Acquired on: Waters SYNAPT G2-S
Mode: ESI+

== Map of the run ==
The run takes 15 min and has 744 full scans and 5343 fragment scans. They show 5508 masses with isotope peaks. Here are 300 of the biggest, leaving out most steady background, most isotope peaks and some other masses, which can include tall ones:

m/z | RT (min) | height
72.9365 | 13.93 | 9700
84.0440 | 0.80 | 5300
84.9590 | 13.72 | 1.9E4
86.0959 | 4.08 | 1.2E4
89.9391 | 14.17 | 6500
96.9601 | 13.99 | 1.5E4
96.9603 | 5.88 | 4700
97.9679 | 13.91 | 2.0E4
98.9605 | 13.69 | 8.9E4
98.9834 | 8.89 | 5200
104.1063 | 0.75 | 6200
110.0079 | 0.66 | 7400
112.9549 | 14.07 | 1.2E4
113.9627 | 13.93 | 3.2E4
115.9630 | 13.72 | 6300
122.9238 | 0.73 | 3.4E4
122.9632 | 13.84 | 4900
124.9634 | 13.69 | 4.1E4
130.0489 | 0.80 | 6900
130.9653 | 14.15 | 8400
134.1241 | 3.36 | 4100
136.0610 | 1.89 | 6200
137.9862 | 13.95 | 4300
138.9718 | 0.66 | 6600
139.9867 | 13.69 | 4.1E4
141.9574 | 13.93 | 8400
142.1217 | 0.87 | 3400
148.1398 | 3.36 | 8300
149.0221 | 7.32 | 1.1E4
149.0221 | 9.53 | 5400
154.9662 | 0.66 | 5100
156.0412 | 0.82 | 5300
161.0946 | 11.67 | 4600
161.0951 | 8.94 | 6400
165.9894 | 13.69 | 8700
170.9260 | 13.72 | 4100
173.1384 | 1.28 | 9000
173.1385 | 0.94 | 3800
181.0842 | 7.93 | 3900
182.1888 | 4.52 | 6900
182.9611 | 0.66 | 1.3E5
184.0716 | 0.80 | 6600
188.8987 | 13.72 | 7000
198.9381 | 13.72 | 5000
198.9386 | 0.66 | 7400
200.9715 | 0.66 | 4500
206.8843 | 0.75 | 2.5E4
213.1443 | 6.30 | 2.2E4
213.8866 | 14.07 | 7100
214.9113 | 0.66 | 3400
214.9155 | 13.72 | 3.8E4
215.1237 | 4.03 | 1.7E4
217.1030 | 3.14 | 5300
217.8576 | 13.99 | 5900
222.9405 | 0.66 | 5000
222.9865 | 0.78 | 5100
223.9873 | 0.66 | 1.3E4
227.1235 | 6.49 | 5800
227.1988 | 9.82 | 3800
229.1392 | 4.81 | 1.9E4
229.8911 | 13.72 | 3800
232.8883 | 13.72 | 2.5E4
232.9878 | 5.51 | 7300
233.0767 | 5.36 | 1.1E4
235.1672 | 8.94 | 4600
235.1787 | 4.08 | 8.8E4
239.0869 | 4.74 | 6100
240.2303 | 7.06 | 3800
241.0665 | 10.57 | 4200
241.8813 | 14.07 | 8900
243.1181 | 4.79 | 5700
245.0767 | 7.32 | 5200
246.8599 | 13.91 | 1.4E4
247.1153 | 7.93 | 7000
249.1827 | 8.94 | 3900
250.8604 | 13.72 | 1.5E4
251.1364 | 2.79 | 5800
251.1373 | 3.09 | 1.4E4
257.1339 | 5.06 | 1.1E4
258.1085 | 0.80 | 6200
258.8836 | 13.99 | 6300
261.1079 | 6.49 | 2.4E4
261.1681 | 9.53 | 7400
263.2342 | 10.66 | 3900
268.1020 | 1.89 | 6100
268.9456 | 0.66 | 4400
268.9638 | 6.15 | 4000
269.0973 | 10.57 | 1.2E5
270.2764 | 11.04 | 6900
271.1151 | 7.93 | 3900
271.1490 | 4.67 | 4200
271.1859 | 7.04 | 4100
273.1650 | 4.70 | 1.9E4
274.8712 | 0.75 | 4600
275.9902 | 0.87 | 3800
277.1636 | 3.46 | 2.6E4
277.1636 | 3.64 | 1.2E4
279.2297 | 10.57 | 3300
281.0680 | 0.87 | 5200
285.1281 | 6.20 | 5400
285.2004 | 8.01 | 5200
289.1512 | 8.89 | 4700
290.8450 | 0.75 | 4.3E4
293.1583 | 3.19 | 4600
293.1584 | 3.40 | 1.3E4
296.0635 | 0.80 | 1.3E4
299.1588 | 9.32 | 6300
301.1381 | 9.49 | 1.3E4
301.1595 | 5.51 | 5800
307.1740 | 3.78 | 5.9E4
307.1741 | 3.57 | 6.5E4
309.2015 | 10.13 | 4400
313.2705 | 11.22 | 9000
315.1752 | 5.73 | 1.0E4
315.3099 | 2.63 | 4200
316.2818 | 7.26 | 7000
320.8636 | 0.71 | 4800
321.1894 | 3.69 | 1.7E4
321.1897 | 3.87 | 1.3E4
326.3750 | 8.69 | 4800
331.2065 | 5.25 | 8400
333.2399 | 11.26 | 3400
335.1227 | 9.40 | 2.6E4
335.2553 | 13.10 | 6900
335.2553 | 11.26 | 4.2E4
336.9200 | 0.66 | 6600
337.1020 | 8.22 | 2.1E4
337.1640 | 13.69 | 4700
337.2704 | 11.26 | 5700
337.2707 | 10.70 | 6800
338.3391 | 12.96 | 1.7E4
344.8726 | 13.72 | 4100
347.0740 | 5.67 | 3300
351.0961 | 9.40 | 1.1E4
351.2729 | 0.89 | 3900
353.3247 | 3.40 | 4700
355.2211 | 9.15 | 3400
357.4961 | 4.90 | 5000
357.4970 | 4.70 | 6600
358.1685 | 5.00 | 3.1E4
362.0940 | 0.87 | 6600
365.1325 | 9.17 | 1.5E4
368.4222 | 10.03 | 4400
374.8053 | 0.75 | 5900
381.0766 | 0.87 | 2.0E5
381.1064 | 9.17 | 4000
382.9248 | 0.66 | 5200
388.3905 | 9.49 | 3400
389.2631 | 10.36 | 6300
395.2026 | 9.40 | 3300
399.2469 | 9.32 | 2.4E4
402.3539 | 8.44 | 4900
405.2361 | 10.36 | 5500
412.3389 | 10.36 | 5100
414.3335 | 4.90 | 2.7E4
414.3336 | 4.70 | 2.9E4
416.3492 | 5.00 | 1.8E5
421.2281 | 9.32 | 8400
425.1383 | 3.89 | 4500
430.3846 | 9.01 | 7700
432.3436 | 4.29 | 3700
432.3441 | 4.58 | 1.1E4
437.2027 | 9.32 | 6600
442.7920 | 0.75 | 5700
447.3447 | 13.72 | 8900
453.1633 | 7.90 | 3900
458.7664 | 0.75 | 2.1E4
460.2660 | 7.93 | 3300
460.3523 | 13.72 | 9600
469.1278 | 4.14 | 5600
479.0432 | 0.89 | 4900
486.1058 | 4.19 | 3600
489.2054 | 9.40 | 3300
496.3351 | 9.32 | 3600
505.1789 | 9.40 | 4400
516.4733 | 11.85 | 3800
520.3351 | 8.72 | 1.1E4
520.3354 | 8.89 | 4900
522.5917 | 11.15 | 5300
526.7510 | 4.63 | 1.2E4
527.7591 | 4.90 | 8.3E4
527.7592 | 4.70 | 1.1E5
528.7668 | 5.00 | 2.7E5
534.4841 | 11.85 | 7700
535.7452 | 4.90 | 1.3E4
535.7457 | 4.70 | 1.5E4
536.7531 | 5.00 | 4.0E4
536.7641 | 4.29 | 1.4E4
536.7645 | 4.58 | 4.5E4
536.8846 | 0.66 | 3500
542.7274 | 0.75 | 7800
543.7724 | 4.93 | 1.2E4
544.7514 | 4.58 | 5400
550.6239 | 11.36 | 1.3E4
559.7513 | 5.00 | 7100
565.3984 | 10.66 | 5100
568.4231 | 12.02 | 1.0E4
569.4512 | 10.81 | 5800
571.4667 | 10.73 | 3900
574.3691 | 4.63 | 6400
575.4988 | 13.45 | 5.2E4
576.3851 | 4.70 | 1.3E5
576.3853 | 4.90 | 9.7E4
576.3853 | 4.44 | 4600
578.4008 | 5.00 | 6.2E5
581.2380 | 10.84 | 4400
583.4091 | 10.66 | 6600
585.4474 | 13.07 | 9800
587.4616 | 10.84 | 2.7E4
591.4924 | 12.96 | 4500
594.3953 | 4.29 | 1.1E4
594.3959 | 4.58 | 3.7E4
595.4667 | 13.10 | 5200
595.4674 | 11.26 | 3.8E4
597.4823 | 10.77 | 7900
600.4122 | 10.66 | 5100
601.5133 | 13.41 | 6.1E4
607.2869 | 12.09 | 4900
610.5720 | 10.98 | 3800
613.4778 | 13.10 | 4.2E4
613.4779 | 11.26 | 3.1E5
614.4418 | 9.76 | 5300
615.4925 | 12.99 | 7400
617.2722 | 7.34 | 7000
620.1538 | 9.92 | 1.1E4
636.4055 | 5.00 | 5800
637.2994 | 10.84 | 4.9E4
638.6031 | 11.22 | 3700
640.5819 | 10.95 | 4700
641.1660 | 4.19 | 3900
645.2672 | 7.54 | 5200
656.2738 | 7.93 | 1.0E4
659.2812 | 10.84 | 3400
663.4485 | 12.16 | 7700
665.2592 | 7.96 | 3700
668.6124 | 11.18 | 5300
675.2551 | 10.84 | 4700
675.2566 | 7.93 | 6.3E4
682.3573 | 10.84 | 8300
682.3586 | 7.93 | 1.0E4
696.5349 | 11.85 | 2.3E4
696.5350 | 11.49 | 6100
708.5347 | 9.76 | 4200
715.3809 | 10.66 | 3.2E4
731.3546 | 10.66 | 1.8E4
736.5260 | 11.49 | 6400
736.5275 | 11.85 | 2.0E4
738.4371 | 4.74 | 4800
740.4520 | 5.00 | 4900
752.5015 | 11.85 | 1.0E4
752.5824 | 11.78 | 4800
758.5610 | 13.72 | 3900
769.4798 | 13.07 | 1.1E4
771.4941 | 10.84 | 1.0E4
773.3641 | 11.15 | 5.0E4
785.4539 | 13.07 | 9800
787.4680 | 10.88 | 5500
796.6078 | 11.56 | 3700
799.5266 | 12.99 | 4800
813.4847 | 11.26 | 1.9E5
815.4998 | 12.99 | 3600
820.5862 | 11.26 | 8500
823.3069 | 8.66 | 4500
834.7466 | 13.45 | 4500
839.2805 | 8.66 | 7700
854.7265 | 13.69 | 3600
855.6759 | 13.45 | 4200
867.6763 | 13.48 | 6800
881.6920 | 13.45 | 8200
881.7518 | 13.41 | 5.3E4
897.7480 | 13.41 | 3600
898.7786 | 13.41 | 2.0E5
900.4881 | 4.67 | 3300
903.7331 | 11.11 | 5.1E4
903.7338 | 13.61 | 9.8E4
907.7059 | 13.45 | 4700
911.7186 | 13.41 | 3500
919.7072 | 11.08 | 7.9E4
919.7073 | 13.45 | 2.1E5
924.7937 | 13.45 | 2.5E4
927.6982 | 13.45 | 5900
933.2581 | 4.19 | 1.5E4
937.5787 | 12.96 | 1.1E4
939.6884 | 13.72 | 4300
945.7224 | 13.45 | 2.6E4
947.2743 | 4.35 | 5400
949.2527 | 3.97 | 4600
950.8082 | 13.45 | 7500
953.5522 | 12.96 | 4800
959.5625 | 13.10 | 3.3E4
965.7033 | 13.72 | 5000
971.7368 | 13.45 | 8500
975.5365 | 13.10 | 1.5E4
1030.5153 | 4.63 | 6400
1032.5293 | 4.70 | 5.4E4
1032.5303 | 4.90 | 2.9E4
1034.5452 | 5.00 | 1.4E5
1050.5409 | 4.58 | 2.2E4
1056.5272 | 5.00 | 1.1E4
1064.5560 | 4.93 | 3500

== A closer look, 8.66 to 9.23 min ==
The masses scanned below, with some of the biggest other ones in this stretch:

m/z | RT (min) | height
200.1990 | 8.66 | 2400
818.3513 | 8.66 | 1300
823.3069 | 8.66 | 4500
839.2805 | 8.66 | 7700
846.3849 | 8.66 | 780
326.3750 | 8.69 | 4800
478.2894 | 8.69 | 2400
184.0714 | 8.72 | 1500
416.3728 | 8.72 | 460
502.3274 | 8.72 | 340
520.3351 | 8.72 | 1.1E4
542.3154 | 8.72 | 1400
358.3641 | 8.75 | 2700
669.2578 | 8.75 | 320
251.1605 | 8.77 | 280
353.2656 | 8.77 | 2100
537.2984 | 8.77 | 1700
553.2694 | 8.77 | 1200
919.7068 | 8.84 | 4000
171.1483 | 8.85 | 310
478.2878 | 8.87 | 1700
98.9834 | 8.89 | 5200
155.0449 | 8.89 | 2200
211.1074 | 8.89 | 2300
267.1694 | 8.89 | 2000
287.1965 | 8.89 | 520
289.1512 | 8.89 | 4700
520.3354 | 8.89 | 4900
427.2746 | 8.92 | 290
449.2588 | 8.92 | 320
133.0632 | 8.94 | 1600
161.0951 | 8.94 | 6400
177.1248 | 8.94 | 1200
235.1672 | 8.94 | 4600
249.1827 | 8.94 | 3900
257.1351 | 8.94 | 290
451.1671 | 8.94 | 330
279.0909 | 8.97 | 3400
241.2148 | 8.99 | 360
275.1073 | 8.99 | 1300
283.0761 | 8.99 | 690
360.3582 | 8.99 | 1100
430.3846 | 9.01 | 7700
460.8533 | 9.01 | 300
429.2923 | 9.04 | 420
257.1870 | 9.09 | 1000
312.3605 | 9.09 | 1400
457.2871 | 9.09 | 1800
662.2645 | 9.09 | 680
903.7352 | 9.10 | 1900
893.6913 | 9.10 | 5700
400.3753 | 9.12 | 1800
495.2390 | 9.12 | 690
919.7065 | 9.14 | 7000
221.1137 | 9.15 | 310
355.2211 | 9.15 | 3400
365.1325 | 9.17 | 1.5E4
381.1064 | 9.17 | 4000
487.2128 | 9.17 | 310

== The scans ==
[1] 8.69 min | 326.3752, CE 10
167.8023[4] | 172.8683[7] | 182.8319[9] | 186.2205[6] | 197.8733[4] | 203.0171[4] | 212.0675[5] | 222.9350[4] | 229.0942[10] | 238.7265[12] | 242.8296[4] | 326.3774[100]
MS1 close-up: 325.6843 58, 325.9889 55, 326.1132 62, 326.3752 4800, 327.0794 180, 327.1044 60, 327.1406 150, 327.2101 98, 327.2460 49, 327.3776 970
Ion formula probably C22H48N+.

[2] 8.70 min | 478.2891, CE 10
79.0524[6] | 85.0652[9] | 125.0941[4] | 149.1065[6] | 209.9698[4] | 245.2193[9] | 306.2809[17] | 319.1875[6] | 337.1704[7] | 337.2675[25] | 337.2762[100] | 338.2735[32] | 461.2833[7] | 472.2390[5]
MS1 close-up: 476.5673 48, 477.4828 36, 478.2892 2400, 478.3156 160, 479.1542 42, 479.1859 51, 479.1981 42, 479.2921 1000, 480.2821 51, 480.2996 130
Ion formula probably C23H45NO7P+. A better scan would help confirm this.

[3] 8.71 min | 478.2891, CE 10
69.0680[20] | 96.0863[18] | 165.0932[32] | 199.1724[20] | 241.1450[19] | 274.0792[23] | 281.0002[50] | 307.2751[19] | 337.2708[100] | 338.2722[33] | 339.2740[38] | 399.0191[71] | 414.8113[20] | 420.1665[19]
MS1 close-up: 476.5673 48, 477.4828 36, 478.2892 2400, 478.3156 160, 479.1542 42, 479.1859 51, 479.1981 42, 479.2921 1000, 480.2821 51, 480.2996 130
Level 3: LPE 18:2 | C23H44NO7P | [M+H]+.
Assigned peaks:
  m/z 241.1450 C16H19NO+•
  m/z 337.2708 C21H37O3+

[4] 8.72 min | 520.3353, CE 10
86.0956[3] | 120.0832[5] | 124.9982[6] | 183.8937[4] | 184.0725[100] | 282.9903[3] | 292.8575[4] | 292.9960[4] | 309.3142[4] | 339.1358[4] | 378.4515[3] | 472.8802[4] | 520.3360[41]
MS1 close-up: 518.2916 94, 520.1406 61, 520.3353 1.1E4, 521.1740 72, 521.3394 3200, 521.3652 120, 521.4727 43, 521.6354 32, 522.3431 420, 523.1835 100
lysophosphatidylcholine; LPC 18:2; C26H50NO7P; [M+H]+. Double-bond position and branching are not determined.
Assigned peaks:
  m/z 184.0725 C5H15NO4P+
  m/z 309.3142 C21H41O+
  m/z 520.3360 C26H51NO7P+ (precursor)

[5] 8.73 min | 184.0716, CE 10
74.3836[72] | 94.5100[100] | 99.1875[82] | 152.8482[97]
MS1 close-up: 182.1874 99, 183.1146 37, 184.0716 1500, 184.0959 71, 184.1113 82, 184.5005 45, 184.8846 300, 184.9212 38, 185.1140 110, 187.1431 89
Comes out with scan 4, whose fragments include this mass, so it may be a piece broken off in the ion source. Going by this scan only: Ion formula probably C5H15NO4P+. A better scan would help confirm this. Much of the strong signal is not assigned to this ion.

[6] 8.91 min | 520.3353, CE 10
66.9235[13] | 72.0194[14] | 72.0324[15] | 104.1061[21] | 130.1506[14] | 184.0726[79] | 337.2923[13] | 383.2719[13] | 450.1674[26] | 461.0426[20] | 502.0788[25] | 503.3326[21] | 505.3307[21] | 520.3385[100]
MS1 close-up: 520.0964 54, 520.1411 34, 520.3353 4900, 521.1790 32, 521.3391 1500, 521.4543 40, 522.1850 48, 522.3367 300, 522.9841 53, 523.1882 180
lysophosphatidylcholine; LPC 18:2; C26H50NO7P; [M+H]+.
Assigned peaks:
  m/z 104.1061 C5H14NO+
  m/z 184.0726 C5H15NO4P+
  m/z 520.3385 C26H51NO7P+ (precursor)

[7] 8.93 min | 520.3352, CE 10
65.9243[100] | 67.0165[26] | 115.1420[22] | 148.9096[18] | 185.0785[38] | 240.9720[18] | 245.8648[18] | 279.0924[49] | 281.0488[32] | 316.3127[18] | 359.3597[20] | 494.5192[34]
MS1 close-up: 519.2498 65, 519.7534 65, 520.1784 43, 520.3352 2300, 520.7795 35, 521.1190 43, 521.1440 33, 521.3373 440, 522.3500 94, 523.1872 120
Ion formula probably C26H51NO7P+. A better scan would help confirm this. Much of the strong signal is not assigned to this ion.

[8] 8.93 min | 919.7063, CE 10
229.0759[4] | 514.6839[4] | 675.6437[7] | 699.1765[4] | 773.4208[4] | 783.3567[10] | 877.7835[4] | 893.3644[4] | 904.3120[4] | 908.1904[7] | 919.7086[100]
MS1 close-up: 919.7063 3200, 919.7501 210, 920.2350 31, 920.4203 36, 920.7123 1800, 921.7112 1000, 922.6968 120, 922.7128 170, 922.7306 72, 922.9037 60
Ion formula probably C57H100KO6+. Another ion of the same compound would help confirm this.

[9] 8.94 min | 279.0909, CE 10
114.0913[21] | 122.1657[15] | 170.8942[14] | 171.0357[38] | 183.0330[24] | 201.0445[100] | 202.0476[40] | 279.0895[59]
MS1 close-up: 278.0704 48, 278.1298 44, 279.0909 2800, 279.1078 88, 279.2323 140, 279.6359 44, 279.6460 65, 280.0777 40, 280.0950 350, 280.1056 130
Neutral losses: C6H6 to 201.0445.

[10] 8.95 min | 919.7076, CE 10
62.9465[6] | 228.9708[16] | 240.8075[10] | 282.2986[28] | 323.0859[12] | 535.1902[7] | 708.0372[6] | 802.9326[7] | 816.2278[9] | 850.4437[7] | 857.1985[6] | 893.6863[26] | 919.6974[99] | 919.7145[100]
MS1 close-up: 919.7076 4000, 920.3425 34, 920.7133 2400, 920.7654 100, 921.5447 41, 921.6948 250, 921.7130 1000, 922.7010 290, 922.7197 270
Ion formula probably C57H100KO6+. Another ion of the same compound would help confirm this.

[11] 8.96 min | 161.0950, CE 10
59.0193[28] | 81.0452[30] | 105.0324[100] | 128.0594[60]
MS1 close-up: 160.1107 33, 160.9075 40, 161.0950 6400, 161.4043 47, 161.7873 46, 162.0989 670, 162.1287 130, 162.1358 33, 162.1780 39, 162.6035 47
Ion formula probably C11H13O+. Much of the strong signal is not assigned to this ion.

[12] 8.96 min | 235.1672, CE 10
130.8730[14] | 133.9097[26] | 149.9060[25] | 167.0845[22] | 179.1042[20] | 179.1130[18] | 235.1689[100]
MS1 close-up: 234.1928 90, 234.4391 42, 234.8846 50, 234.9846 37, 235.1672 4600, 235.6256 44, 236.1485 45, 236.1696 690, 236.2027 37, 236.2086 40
Ion formula probably C15H23O2+. Much of the strong signal is not assigned to this ion.

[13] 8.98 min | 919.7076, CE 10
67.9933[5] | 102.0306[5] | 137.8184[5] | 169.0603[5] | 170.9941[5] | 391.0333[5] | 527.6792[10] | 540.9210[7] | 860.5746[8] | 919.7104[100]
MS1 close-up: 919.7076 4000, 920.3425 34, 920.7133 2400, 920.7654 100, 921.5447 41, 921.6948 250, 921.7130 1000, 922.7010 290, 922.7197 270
Ion formula probably C57H100KO6+. Another ion of the same compound would help confirm this.

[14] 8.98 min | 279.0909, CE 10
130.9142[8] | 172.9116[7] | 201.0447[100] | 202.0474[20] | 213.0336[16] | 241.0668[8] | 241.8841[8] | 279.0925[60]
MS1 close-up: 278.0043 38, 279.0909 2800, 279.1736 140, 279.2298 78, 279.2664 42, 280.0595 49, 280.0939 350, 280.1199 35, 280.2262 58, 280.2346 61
[M+H]+ of C18H15OP; best candidate, uncertain: Triphenylphosphine oxide, O=P(c1ccccc1)(c1ccccc1)c1ccccc1. (p = 0.64).
Assigned peaks:
  m/z 201.0447 C12H10OP+
  m/z 279.0925 C18H16OP+ (precursor)
Ranked candidates for C18H15OP [M+H]+:
  Triphenylphosphine oxide, O=P(c1ccccc1)(c1ccccc1)c1ccccc1 0.64
  something else 0.36

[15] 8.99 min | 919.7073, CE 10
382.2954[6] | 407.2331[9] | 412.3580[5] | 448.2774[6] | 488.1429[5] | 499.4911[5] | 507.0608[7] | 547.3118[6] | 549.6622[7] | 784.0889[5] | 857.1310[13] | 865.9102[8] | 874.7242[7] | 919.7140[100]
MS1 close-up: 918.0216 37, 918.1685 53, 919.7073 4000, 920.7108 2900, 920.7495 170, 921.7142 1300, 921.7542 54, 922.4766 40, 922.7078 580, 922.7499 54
Ion formula probably C57H100KO6+. Another ion of the same compound would help confirm this.

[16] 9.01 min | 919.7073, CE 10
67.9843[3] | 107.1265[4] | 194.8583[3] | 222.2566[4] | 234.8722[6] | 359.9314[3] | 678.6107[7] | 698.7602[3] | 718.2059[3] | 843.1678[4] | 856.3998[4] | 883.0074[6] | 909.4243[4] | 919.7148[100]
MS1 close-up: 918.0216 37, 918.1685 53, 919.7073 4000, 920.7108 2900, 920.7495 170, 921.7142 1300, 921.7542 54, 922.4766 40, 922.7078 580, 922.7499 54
Ion formula probably C57H100KO6+. Another ion of the same compound would help confirm this.

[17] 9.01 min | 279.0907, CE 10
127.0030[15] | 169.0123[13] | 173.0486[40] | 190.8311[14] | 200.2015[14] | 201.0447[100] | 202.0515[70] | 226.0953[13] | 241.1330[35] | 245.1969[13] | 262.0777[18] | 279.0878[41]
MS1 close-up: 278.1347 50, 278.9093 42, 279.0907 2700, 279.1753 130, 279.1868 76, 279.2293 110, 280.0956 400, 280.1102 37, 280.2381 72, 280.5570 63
[M+H]+ of C18H15OP; best candidate, uncertain: Triphenylphosphine oxide, O=P(c1ccccc1)(c1ccccc1)c1ccccc1. Much of the strong signal is not assigned to this ion.

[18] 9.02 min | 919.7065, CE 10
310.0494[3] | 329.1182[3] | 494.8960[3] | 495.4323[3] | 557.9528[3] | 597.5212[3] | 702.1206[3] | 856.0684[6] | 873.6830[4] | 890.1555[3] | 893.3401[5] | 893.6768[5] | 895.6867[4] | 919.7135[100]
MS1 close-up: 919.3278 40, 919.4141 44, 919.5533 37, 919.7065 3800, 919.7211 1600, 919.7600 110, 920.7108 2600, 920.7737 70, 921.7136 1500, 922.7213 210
Ion formula probably C57H100KO6+. Another ion of the same compound would help confirm this.

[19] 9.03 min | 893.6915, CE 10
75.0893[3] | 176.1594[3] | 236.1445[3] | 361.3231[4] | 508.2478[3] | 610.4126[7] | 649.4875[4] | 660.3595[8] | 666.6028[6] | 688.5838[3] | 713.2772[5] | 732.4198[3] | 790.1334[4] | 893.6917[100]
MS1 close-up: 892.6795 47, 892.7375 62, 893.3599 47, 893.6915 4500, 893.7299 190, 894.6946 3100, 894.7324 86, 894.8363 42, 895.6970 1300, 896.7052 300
Ion formula probably C55H98KO6+. Another ion of the same compound would help confirm this.

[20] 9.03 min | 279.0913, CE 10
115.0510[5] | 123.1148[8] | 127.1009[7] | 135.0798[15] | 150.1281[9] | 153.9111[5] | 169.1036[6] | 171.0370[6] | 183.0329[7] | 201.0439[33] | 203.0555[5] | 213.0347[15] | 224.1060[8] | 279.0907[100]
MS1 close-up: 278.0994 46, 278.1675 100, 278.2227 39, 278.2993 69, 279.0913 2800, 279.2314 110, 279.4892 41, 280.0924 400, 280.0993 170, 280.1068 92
Composition C18H16OP+; not identified further. A better scan would help confirm this.

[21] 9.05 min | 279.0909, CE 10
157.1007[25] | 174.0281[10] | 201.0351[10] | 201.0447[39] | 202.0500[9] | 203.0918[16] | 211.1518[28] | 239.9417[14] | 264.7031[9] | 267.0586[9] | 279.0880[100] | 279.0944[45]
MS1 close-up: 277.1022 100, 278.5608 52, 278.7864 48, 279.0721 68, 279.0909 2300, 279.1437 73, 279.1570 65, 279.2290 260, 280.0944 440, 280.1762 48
Neutral losses: C6H6 to 201.0447.

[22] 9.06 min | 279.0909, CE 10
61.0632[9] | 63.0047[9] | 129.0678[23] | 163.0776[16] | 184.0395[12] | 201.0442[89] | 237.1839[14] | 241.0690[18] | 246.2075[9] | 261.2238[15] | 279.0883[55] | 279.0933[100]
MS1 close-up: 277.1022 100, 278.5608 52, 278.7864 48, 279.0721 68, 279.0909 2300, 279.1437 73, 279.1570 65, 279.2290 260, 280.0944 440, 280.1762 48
Composition C18H16OP+; not identified further. A better scan would help confirm this. Much of the strong signal is not assigned to this ion.

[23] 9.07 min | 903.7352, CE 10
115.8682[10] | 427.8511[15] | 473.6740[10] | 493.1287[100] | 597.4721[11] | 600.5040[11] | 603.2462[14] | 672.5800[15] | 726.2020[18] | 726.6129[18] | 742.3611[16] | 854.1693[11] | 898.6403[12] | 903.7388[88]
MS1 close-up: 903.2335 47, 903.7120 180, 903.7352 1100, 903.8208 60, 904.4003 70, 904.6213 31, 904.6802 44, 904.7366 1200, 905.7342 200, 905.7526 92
Ion formula probably C59H99O6+. A better scan would help confirm this. Much of the strong signal is not assigned to this ion.

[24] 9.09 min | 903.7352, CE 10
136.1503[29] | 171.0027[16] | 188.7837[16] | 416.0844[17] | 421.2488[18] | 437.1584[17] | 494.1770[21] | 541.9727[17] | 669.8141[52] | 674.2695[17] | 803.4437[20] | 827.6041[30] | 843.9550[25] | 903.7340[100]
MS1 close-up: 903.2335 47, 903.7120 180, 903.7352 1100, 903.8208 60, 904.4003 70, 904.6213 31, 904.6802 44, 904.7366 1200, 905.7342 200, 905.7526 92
Ion formula probably C59H99O6+. A better scan would help confirm this. Much of the strong signal is not assigned to this ion.

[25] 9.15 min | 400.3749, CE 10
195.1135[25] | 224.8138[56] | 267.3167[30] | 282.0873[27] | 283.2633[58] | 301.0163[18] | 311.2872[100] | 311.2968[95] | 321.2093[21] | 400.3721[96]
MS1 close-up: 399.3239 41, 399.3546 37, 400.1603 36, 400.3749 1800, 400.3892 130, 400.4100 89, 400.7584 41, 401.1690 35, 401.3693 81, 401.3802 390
Ion formula probably C24H50NO3+. This spectrum alone may not be enough to confirm it.

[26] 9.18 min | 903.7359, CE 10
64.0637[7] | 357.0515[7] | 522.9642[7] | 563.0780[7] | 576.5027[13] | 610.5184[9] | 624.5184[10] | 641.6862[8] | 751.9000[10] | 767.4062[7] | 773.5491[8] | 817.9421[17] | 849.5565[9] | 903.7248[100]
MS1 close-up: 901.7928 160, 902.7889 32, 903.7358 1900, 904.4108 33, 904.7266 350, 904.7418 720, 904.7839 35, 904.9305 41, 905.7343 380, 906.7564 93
Ion formula probably C59H99O6+. A better scan would help confirm this.

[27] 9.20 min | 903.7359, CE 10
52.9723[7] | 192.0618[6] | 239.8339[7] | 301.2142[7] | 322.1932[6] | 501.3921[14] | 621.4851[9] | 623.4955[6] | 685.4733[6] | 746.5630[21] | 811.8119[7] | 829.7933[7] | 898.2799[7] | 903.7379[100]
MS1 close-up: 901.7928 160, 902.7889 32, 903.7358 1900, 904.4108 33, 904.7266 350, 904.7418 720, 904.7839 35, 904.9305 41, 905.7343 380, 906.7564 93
Ion formula probably C59H99O6+. A better scan would help confirm this.

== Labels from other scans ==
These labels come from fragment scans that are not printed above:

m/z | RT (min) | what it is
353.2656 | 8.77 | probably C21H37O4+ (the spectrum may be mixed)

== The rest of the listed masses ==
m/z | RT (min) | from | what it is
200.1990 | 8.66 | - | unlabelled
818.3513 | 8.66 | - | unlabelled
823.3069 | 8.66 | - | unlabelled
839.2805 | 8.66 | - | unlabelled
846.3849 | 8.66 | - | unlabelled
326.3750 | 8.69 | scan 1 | tentatively C22H48N+
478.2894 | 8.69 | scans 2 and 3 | LPE 18:2, C23H44NO7P [M+H]+
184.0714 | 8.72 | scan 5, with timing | C5H15NO4P+, probably an in-source fragment of the molecule that gives 520.3351 (LPC 18:2)
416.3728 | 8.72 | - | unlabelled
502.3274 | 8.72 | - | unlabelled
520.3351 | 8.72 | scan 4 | LPC 18:2, C26H50NO7P [M+H]+
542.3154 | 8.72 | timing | probably [M+Na]+ of the molecule that gives 520.3351 (LPC 18:2)
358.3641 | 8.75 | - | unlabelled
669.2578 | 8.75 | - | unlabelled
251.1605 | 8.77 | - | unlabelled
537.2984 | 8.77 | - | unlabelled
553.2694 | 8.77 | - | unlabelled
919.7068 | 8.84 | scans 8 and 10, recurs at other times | tentatively C57H100KO6+ (perhaps background, or a peak's tail)
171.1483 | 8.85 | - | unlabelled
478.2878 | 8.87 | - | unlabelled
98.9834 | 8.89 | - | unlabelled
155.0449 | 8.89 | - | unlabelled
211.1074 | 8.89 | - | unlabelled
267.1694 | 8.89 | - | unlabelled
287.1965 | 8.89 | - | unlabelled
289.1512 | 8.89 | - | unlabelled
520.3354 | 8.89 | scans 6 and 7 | LPC 18:2, C26H50NO7P [M+H]+
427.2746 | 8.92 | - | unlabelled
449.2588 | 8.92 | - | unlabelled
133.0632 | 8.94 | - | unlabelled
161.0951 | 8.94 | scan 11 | tentatively C11H13O+ (the spectrum may be mixed)
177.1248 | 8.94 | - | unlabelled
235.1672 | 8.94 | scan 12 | tentatively C15H23O2+ (the spectrum may be mixed)
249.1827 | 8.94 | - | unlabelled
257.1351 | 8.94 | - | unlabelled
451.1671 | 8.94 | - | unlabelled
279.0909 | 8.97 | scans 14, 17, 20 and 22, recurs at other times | tentatively Triphenylphosphine oxide, C18H15OP [M+H]+, usually a lab contaminant (perhaps background, or a peak's tail)
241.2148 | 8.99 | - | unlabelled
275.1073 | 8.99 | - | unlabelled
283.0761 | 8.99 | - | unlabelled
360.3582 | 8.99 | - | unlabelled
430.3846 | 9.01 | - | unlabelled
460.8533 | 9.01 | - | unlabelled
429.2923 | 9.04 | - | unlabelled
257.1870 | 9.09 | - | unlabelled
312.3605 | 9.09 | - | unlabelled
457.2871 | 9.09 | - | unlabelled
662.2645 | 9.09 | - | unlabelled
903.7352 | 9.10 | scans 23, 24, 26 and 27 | tentatively C59H99O6+ (the spectrum may be mixed)
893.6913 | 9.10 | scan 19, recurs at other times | tentatively C55H98KO6+ (perhaps background, or a peak's tail)
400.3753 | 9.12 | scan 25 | tentatively C24H50NO3+
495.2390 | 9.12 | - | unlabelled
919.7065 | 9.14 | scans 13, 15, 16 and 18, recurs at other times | tentatively C57H100KO6+ (perhaps background, or a peak's tail)
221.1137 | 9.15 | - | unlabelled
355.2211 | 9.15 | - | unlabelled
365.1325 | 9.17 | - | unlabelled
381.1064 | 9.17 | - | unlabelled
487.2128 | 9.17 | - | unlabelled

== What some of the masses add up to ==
- At 8.72 min, 3 masses probably come from one molecule, LPC 18:2 (C26H50NO7P): 520.3351 [M+H]+, 542.3154 [M+Na]+ and 184.0714 fragment.